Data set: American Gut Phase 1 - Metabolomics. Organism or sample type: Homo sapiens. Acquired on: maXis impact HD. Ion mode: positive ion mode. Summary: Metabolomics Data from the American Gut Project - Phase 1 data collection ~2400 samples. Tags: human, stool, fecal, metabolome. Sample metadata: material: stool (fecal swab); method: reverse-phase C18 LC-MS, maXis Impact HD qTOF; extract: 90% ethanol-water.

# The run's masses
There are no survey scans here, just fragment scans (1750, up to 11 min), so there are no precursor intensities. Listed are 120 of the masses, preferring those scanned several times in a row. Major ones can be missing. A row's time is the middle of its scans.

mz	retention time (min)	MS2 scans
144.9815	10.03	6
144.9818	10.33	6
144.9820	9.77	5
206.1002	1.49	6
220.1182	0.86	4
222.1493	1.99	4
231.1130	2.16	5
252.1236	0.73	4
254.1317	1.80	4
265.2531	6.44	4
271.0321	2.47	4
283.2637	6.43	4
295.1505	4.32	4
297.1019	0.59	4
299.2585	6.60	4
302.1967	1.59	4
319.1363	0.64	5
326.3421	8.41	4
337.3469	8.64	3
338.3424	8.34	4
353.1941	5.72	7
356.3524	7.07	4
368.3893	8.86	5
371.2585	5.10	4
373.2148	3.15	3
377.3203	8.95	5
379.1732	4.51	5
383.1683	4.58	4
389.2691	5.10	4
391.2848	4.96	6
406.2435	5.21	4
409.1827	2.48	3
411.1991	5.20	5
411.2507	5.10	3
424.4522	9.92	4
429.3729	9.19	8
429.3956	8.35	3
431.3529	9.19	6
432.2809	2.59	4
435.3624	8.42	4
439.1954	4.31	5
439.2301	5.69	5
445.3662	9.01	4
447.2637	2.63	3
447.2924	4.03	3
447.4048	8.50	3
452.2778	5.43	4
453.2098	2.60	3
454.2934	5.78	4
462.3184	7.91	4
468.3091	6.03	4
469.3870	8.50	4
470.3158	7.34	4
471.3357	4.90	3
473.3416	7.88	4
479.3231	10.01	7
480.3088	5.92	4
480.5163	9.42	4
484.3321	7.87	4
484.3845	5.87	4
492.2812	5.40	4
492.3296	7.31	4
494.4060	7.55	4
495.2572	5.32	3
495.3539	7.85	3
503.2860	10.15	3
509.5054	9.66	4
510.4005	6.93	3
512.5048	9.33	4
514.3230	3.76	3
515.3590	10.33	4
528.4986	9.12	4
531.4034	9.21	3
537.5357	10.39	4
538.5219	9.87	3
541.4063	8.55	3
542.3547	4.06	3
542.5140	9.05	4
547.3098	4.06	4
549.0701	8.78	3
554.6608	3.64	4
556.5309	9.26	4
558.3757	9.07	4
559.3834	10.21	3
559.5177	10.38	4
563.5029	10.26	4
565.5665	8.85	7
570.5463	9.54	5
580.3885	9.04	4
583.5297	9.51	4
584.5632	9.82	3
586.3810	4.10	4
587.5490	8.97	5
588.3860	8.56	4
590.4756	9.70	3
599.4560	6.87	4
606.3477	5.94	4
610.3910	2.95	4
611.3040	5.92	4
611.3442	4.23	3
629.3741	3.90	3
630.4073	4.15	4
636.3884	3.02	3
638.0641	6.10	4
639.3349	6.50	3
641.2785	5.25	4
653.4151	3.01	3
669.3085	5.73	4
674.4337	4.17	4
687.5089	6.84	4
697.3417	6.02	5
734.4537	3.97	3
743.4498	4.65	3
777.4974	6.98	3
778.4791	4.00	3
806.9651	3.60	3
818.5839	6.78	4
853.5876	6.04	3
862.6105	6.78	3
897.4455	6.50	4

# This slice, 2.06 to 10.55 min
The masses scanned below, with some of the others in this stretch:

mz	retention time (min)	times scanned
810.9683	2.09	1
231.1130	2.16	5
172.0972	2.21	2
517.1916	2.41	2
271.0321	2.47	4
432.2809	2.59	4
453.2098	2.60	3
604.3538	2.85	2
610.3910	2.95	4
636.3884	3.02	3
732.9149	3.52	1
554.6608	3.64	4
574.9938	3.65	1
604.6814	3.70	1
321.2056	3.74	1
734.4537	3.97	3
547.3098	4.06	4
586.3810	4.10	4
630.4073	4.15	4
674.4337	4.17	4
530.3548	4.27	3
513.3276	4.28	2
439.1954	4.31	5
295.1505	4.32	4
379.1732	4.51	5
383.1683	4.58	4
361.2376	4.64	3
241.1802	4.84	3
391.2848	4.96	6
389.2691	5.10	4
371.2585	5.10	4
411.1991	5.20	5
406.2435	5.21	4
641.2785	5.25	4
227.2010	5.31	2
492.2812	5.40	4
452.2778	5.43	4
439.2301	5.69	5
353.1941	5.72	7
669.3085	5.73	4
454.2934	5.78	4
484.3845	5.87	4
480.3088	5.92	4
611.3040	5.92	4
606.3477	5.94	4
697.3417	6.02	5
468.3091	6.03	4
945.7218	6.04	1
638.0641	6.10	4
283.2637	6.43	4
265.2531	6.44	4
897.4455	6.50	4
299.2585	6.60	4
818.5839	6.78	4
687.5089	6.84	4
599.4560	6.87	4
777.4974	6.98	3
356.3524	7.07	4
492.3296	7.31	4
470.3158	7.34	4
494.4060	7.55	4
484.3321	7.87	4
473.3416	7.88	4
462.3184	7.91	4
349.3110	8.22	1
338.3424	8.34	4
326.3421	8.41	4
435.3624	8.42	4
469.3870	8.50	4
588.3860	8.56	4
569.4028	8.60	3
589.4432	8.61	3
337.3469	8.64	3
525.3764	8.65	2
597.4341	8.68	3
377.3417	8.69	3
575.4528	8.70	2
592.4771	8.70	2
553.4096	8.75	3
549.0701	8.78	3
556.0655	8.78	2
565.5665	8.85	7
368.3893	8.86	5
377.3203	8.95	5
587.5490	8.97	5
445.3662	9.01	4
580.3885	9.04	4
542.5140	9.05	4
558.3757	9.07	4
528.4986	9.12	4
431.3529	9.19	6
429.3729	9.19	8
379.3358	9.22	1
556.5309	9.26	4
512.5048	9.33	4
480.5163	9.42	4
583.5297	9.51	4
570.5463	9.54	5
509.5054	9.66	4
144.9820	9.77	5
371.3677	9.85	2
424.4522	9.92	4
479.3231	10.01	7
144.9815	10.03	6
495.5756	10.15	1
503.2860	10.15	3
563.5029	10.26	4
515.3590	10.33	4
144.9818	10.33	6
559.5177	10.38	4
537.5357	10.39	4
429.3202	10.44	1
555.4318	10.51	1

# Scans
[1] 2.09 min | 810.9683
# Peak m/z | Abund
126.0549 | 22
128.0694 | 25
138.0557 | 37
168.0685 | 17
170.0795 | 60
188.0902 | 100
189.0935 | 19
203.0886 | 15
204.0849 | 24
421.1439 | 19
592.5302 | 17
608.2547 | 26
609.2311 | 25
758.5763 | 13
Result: By mass alone: 138.0557 C7H8NO2+. No confident formula. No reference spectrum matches.

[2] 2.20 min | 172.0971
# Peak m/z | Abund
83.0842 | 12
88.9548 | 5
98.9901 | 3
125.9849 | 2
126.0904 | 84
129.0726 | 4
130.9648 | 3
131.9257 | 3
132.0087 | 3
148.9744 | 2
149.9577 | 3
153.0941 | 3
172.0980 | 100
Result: C8H14NO3+; most likely C8H13NO3 as [M+H]+. No structure assigned.
Ranked candidates for C8H13NO3 [M+H]+:
  Levetiracetam acid, CCC(C(=O)O)N1CCCC1=O (0.38)
  something else (0.62)
Peak formulas, by exact mass:
  172.0980 C8H14NO3+ precursor
  126.0904 C7H12NO+ (CH2O2 lost)

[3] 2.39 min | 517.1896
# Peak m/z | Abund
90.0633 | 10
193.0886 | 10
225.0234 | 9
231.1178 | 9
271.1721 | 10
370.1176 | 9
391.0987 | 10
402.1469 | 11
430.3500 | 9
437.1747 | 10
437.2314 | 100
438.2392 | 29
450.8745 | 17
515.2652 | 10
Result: Mass differences fit SO3 to 437.2314. No confident formula. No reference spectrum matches.

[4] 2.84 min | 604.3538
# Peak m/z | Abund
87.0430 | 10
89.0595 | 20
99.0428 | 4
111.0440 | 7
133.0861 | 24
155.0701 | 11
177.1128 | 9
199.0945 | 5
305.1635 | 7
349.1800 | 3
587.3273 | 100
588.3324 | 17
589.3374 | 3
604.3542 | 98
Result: C26H54NO14+; most likely C26H50O14 as [M+NH4]+. No structure assigned.
Peak formulas, by exact mass:
  604.3542 C26H54NO14+ precursor
  587.3273 C26H51O14+ (NH3 lost)
  177.1128 C8H17O4+
  155.0701 C8H11O3+
  133.0861 C6H13O3+
  111.0440 C6H7O2+
  89.0595 C4H9O2+
  87.0430 C4H7O2+

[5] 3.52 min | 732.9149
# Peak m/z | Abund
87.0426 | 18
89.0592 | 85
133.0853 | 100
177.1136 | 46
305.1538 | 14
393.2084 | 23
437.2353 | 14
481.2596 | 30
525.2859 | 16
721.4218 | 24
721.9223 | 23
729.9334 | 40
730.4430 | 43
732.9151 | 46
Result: By mass alone: 89.0592 C4H9O2+. No confident formula. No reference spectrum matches.

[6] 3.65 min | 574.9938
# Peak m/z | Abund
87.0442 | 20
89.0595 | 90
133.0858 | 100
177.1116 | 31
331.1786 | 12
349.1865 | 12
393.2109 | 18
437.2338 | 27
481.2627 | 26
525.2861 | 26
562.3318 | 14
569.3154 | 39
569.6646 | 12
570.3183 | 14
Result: By mass alone: 89.0595 C4H9O2+, 87.0442 C4H7O2+. No confident formula. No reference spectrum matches.

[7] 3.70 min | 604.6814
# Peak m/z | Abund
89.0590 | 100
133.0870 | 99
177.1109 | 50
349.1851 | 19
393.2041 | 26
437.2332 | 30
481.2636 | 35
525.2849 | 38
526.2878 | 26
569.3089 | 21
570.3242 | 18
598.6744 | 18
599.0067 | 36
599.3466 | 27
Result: By mass alone: 89.0590 C4H9O2+. No confident formula. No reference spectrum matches.

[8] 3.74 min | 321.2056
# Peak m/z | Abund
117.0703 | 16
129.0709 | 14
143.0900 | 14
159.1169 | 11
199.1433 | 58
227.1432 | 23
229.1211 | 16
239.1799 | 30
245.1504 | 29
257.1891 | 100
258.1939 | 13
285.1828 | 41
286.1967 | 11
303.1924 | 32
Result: Ion formula C19H29O4+; adduct and structure open. Another ion of the same compound would help confirm this.

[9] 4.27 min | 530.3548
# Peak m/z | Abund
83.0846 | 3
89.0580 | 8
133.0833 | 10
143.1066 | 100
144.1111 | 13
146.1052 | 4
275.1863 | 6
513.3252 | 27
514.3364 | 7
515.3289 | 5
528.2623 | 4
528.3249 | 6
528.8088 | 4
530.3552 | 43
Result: C24H52NO11+; most likely C24H48O11 as [M+NH4]+. No structure assigned. A better scan would help confirm this.
Ranked candidates for C24H48O11 [M+NH4]+:
  CCCCCC(=O)OCCOCCOCCOCCOCCOCCOCCOCCOCCO (0.35)
  CCC(C)CC(=O)OCCOCCOCCOCCOCCOCCOCCOCCOCCO (in silico) (0.05)
  something else (0.60)
Peak formulas, by exact mass:
  530.3552 C24H52NO11+ precursor
  513.3252 C24H49O11+ (NH3 lost)
  275.1863 C14H27O5+
  143.1066 C8H15O2+

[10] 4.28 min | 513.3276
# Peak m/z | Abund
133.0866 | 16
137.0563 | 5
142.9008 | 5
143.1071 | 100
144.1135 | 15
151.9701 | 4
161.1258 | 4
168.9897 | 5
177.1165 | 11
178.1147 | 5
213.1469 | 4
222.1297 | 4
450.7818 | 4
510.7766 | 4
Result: Appears at about the same time as scan 9, and together they fit one molecule, C24H48O11, as [M+NH4]+ there and [M+H]+ here. The ion is then C24H49O11+.
Peak formulas, by exact mass:
  143.1071 C8H15O2+
  133.0866 C6H13O3+

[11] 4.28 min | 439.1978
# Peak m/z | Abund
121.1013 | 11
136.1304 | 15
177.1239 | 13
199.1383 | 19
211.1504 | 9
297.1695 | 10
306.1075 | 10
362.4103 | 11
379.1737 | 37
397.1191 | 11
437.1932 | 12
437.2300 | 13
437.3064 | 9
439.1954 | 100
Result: By mass alone: 121.1013 C9H13+. No confident formula. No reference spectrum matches.

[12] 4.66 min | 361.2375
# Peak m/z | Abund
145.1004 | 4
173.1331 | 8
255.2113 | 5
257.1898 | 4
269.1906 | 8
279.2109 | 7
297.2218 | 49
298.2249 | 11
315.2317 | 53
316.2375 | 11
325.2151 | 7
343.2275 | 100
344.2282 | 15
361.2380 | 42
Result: Ion formula C22H33O4+; adduct and structure open.
Peak formulas, by exact mass:
  361.2380 C22H33O4+ precursor
  343.2275 C22H31O3+ (H2O lost)
  325.2151 C22H29O2+ (2 H2O lost)
  315.2317 C21H31O2+ (CH2O2 lost)
  297.2218 C21H29O+ (CH2O2 + H2O lost)
  279.2109 C21H27+
  269.1906 C19H25O+ (C3H8O3 lost)
  255.2113 C19H27+
  173.1331 C13H17+
  145.1004 C11H13+

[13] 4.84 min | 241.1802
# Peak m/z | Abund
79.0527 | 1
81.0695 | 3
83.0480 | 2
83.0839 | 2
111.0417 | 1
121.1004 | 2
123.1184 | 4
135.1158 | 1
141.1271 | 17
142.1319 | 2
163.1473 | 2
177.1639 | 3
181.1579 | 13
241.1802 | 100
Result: Ion formula C14H25O3+; adduct and structure open.
Peak formulas, by exact mass:
  241.1802 C14H25O3+ precursor
  181.1579 C12H21O+ (C2H4O2 lost)
  177.1639 C13H21+ (CH2O2 + H2O lost)
  163.1473 C12H19+ (C2H6O3 lost)
  141.1271 C9H17O+
  135.1158 C10H15+
  121.1004 C9H13+
  81.0695 C6H9+

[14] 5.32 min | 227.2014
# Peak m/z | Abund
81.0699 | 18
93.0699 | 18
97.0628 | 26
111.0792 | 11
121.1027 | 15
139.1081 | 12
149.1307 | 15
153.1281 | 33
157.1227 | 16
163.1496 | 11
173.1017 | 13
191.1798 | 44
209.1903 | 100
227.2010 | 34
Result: Ion formula C14H27O2+; adduct and structure open.
Ranked candidates for C14H26O2 [M+H]+:
  delta-Tetradecalactone, CCCCCCCCCC1CCCC(=O)O1 (0.25)
  5-(5-methylnonyl)oxolan-2-one, CCCCC(C)CCCCC1CCC(=O)O1 (0.05)
  something else (0.70)
Peak formulas, by exact mass:
  227.2010 C14H27O2+ precursor
  209.1903 C14H25O+ (H2O lost)
  191.1798 C14H23+ (2 H2O lost)
  157.1227 C9H17O2+ (C5H10 lost)
  153.1281 C10H17O+ (C4H10O lost)
  93.0699 C7H9+
  81.0699 C6H9+

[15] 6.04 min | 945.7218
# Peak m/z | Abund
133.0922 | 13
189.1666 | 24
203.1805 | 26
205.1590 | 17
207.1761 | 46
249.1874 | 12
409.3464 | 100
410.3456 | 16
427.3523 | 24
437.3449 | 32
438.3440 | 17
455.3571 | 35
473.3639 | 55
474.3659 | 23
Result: Best ion formula, uncertain: C60H97O8+.

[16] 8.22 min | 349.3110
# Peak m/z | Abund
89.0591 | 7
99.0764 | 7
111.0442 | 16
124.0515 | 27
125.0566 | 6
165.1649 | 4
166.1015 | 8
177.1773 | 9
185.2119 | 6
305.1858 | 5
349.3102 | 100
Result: Best ion formula, uncertain: C23H41O2+.
Ranked candidates for C23H40O2 [M+H]+:
  5-Heptadecylresorcinol, CCCCCCCCCCCCCCCCCc1cc(O)cc(O)c1 (0.49)
  something else (0.51)
Peak formulas, by exact mass:
  349.3102 C23H41O2+ precursor
  124.0515 C7H8O2+•
  111.0442 C6H7O2+

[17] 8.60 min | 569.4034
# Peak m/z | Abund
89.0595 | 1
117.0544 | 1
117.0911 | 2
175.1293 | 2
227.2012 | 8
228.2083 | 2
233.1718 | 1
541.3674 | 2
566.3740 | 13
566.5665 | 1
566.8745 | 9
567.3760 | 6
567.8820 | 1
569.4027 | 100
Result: Best ion formula, uncertain: C30H58NaO8+. A better scan would help confirm this.

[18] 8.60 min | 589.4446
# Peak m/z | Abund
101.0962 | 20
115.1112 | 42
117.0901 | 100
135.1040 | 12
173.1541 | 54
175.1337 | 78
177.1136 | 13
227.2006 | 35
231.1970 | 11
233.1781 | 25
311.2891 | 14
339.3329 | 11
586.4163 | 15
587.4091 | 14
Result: Best ion formula, uncertain: C36H61O6+. A better scan would help confirm this.
Peak formulas, by exact mass:
  227.2006 C14H27O2+
  175.1337 C9H19O3+
  173.1541 C10H21O2+
  117.0901 C6H13O2+
  115.1112 C7H15O+
  101.0962 C6H13O+

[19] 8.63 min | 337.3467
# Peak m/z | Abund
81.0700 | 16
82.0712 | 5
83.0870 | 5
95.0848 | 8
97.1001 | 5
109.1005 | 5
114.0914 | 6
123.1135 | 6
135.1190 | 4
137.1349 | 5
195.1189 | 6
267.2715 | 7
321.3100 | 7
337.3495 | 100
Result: By mass alone: 109.1005 C8H13+, 95.0848 C7H11+, 81.0700 C6H9+. No confident formula. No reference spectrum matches.

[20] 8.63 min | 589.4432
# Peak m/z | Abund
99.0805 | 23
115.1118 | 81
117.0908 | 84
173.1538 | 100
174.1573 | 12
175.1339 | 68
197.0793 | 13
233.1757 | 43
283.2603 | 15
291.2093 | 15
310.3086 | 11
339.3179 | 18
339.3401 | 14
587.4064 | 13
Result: Best ion formula, uncertain: C36H61O6+. A better scan would help confirm this.
Peak formulas, by exact mass:
  291.2093 C22H27+
  233.1757 C12H25O4+
  175.1339 C9H19O3+
  173.1538 C10H21O2+
  117.0908 C6H13O2+
  115.1118 C7H15O+
  99.0805 C6H11O+

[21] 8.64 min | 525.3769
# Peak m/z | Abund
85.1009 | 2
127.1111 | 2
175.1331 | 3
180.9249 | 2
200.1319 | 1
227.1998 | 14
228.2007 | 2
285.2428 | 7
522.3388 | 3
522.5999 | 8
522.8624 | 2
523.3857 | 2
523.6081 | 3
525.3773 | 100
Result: C28H54NaO7+; most likely C28H54O7 as [M+Na]+. No structure assigned. Another ion of the same compound would help confirm this.
Peak formulas, by exact mass:
  525.3773 C28H54NaO7+ precursor
  285.2428 C17H33O3+
  227.1998 C14H27O2+
  175.1331 C9H19O3+
  127.1111 C8H15O+
  85.1009 C6H13+

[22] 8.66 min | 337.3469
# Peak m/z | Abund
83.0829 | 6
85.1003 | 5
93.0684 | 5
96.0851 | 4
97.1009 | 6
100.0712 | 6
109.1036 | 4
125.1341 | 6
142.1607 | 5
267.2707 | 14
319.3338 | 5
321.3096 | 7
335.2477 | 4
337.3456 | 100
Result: Best ion formula, uncertain: C23H45O+. A better scan would help confirm this.

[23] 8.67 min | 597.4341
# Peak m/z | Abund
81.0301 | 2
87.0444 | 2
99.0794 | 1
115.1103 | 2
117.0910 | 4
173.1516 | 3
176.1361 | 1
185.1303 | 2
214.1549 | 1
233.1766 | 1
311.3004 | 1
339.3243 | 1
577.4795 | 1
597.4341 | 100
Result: Best ion formula, uncertain: C32H62NaO8+. Another ion of the same compound would help confirm this.

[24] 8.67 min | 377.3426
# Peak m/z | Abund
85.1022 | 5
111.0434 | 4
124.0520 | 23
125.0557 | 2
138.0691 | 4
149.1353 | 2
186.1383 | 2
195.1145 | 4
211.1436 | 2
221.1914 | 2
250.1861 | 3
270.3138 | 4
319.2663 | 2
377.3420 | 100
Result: Best ion formula, uncertain: C25H45O2+.
Ranked candidates for C25H44O2 [M+H]+:
  5-Nonadecylresorcinol, CCCCCCCCCCCCCCCCCCCc1cc(O)cc(O)c1 (0.41)
  something else (0.59)
Peak formulas, by exact mass:
  377.3420 C25H45O2+ precursor
  124.0520 C7H8O2+•
  111.0434 C6H7O2+

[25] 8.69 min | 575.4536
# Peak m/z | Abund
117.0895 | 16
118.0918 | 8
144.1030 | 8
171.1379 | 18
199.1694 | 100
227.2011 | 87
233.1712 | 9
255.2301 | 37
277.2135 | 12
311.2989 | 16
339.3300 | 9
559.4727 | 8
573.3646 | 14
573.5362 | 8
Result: Best ion formula, uncertain: C32H63O8+. A better scan would help confirm this.
Peak formulas, by exact mass:
  255.2301 C16H31O2+
  227.2011 C14H27O2+
  199.1694 C12H23O2+
  171.1379 C10H19O2+

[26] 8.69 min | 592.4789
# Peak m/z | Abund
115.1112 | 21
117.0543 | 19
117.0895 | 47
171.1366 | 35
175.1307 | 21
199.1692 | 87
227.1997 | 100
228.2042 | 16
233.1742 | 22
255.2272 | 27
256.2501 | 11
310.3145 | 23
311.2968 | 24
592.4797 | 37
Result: Best ion formula, uncertain: C32H66NO8+. A better scan would help confirm this.
Peak formulas, by exact mass:
  592.4797 C32H66NO8+ precursor
  233.1742 C12H25O4+
  227.1997 C14H27O2+
  199.1692 C12H23O2+
  117.0543 C5H9O3+
  115.1112 C7H15O+

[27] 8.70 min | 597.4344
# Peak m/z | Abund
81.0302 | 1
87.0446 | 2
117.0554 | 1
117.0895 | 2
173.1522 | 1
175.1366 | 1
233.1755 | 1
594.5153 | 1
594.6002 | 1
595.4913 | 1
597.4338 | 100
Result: Best ion formula, uncertain: C32H62NaO8+. Another ion of the same compound would help confirm this.

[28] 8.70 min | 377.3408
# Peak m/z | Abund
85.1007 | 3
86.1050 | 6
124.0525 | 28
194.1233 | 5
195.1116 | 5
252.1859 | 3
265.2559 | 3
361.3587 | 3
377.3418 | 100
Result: Tentatively 5-Nonadecylresorcinol, CCCCCCCCCCCCCCCCCCCc1cc(O)cc(O)c1 or a related isomer (C25H44O2, [M+H]+).
Peak formulas, by exact mass:
  377.3418 C25H45O2+ precursor
  124.0525 C7H8O2+•
  85.1007 C6H13+

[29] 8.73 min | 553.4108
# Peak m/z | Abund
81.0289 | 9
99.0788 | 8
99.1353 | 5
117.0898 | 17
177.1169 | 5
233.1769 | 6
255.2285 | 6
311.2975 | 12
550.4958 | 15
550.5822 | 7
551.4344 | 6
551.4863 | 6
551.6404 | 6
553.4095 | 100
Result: Best ion formula, uncertain: C30H58NaO7+. A better scan would help confirm this.

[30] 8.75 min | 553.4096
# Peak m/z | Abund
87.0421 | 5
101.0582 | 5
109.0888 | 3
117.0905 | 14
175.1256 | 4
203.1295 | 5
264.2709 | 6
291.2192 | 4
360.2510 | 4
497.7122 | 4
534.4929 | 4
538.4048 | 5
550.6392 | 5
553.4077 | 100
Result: Best ion formula, uncertain: C30H58NaO7+. A better scan would help confirm this.

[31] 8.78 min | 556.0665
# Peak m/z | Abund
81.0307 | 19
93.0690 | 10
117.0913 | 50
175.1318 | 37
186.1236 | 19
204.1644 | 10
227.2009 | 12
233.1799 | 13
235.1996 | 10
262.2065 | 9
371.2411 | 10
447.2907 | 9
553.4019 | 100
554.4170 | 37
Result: By mass alone: 117.0913 C6H13O2+, 93.0690 C7H9+. No confident formula. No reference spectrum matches.

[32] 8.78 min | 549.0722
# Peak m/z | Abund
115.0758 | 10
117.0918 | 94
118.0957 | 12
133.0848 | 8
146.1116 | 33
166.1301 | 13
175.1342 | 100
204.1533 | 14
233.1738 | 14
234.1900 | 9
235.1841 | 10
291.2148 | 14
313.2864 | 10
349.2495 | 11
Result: By mass alone: 117.0918 C6H13O2+, 115.0758 C6H11O2+. No confident formula. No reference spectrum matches.

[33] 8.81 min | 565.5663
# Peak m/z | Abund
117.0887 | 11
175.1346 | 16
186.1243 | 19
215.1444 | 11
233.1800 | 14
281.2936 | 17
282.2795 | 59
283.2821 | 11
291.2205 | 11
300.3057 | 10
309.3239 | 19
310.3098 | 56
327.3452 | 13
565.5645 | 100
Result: Best ion formula, uncertain: C36H73N2O2+. A better scan would help confirm this.

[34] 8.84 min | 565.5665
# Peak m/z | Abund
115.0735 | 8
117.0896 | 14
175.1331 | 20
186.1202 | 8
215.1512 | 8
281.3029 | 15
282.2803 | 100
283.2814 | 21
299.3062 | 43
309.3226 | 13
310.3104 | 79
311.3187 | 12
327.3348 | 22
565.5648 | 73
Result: Best ion formula, uncertain: C36H73N2O2+. A better scan would help confirm this.
Ranked candidates for C36H72N2O2 [M+H]+:
  N-[2-(hexadecanoylamino)ethyl]octadecanamide, CCCCCCCCCCCCCCCCCC(=O)NCCNC(=O)CCCCCCCCCCCCCCC (0.21)
  N-[4-(hexadecanoylamino)butyl]hexadecanamide, CCCCCCCCCCCCCCCC(=O)NCCCCNC(=O)CCCCCCCCCCCCCCC (0.08)
  something else (0.71)
Peak formulas, by exact mass:
  565.5648 C36H73N2O2+ precursor
  327.3348 C20H43N2O+
  310.3104 C20H40NO+
  299.3062 C18H39N2O+
  282.2803 C18H36NO+

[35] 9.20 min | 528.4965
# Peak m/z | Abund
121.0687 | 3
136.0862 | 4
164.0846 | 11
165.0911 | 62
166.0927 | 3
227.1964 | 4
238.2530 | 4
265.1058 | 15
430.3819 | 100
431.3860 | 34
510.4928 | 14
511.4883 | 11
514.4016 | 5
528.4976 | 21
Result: Ion formula C32H66NO4+; adduct and structure open. A better scan would help confirm this. Some main peaks are unassigned, so the spectrum may be mixed.

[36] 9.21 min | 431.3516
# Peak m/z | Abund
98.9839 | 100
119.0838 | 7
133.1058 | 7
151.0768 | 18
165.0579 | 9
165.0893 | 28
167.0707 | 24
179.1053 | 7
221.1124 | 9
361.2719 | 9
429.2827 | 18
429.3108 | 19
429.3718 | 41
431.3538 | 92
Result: Best ion formula, uncertain: C28H47O3+. Some main peaks are unassigned, so the spectrum may be mixed.

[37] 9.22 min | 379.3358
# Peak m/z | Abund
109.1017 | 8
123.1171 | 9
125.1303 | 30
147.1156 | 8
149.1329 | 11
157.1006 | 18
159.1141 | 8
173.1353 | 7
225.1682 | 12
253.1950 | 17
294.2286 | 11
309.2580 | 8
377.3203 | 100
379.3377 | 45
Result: Best ion formula, uncertain: C28H43+.

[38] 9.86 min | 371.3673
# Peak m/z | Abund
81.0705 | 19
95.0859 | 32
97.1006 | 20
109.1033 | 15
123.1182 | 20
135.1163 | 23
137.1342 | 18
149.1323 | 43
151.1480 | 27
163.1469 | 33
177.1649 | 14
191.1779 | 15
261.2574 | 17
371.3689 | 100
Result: Ion formula C27H47+; adduct and structure open.
Peak formulas, by exact mass:
  371.3689 C27H47+ precursor
  261.2574 C19H33+
  151.1480 C11H19+
  149.1323 C11H17+
  135.1163 C10H15+
  97.1006 C7H13+
  95.0859 C7H11+
  81.0705 C6H9+

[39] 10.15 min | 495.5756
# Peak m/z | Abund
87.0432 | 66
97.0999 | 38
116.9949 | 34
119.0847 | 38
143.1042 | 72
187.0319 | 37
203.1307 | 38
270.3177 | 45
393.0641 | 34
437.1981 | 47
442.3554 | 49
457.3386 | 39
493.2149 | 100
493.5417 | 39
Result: By mass alone: 119.0847 C9H11+, 87.0432 C4H7O2+. No confident formula. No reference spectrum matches.

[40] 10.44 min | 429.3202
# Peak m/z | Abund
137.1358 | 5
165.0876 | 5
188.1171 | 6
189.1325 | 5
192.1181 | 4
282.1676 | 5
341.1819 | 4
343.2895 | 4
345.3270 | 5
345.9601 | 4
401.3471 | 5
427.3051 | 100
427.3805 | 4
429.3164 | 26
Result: Best ion formula, uncertain: C24H45O6+.

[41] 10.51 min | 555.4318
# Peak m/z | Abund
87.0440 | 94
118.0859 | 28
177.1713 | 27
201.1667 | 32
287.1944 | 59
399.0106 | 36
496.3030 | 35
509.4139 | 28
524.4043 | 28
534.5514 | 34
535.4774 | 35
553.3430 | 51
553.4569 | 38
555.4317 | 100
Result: By mass alone: 118.0859 C5H12NO2+, 87.0440 C4H7O2+. No confident formula. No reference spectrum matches.

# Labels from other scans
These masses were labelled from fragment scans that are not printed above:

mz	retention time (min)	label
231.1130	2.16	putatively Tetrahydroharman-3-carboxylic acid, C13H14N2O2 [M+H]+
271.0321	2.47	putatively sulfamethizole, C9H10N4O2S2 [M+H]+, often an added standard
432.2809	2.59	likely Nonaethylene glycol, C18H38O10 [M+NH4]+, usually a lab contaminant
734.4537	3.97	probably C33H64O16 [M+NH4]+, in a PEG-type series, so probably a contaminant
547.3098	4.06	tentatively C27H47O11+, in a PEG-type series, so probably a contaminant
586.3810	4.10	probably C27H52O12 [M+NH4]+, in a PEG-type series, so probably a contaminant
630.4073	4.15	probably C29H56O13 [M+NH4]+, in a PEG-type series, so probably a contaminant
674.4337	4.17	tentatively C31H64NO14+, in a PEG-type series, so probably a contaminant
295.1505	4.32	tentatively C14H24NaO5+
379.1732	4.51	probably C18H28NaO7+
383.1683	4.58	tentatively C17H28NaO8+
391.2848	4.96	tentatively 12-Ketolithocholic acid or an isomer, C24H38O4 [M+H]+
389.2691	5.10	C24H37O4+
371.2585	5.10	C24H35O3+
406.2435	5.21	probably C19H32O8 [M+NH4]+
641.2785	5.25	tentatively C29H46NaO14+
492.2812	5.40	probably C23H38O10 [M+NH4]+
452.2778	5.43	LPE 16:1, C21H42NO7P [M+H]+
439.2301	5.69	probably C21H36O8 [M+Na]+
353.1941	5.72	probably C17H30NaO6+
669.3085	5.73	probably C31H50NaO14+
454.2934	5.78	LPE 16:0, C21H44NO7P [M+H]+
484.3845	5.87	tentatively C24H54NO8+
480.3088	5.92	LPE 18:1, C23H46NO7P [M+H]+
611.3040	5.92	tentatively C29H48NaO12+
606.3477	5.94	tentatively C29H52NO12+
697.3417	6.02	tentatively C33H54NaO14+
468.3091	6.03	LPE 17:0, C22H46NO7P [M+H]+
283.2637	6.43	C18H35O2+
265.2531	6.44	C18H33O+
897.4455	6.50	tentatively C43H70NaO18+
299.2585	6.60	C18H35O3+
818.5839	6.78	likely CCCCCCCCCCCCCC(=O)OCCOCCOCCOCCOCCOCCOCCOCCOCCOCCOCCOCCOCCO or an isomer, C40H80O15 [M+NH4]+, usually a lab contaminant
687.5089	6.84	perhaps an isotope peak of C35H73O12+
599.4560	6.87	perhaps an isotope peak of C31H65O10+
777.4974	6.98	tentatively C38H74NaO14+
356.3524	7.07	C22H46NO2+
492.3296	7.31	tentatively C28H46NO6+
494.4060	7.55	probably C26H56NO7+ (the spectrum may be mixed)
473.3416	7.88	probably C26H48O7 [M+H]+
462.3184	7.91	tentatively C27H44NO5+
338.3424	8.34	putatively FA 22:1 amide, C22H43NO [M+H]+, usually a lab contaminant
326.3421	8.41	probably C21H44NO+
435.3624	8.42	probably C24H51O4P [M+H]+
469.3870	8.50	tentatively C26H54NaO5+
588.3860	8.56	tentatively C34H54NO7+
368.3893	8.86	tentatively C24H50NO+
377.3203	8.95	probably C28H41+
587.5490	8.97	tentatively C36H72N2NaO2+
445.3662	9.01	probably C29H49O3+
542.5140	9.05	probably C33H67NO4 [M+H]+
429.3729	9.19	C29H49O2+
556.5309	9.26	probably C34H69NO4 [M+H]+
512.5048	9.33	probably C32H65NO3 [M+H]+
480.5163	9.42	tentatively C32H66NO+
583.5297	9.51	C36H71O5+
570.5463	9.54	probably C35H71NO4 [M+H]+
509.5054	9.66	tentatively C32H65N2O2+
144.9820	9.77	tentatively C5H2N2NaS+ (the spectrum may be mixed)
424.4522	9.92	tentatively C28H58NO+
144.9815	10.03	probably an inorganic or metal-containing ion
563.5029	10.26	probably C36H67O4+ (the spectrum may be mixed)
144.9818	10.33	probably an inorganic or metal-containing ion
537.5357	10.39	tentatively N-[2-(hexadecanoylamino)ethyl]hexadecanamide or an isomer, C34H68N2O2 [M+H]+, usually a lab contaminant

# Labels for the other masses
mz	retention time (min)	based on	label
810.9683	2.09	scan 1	no label
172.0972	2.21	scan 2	probably C8H13NO3 [M+H]+
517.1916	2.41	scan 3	no label
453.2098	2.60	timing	probably [M+K]+ of the molecule that gives 432.2809 (likely Nonaethylene glycol), usually a lab contaminant
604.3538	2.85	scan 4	probably C26H50O14 [M+NH4]+, in a PEG-type series, so probably a contaminant
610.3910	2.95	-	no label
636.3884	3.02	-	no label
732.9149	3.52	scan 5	no label
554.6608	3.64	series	likely an ethoxylated polymer, one of a series with steps of C2H4O
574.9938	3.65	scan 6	no label
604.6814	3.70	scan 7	no label
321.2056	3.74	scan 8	probably C19H29O4+
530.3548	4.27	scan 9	probably C24H48O11 [M+NH4]+
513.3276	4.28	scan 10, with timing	probably [M+H]+ of the molecule that gives 530.3548 (C24H48O11)
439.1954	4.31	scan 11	no label
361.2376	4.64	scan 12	C22H33O4+
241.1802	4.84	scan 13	C14H25O3+
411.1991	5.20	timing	probably [M+Na]+ of the molecule that gives 406.2435 (C19H32O8)
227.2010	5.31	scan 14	C14H27O2+
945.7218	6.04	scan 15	tentatively C60H97O8+
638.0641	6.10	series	likely an ethoxylated polymer, one of a series with steps of C2H4O
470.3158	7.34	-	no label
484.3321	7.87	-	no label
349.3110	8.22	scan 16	tentatively C23H41O2+
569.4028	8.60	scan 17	tentatively C30H58NaO8+
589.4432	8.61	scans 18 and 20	tentatively C36H61O6+
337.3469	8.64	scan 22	tentatively C23H45O+
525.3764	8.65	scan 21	probably C28H54O7 [M+Na]+
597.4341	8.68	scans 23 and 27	tentatively C32H62NaO8+
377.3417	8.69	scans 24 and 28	tentatively 5-Nonadecylresorcinol or an isomer, C25H44O2 [M+H]+
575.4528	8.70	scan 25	tentatively C32H63O8+
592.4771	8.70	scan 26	tentatively C32H66NO8+
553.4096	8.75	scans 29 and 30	tentatively C30H58NaO7+
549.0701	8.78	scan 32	no label
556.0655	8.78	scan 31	no label
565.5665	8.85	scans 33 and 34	tentatively C36H73N2O2+
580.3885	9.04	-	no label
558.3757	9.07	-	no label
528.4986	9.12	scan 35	probably C32H66NO4+ (the spectrum may be mixed)
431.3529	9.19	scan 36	tentatively C28H47O3+ (the spectrum may be mixed)
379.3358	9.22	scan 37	tentatively C28H43+
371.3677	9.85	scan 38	C27H47+
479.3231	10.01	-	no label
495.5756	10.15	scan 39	no label
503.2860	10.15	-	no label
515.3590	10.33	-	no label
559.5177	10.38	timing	probably [M+Na]+ of the molecule that gives 537.5357 (tentatively N-[2-(hexadecanoylamino)ethyl]hexadecanamide or an isomer), usually a lab contaminant
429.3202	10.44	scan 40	tentatively C24H45O6+
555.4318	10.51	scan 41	no label

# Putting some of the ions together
- At 2.59 min, 2 masses probably come from one molecule, likely Nonaethylene glycol (C18H38O10), usually a lab contaminant: 432.2809 [M+NH4]+ and 453.2098 [M+K]+.
- At 4.27 min, 2 masses probably come from one molecule, C24H48O11: 530.3548 [M+NH4]+ and 513.3276 [M+H]+.
- At 5.21 min, 2 masses probably come from one molecule, C19H32O8: 406.2435 [M+NH4]+ and 411.1991 [M+Na]+.
- At 10.39 min, 2 masses probably come from one molecule, tentatively N-[2-(hexadecanoylamino)ethyl]hexadecanamide or an isomer (C34H68N2O2), usually a lab contaminant: 537.5357 [M+H]+ and 559.5177 [M+Na]+.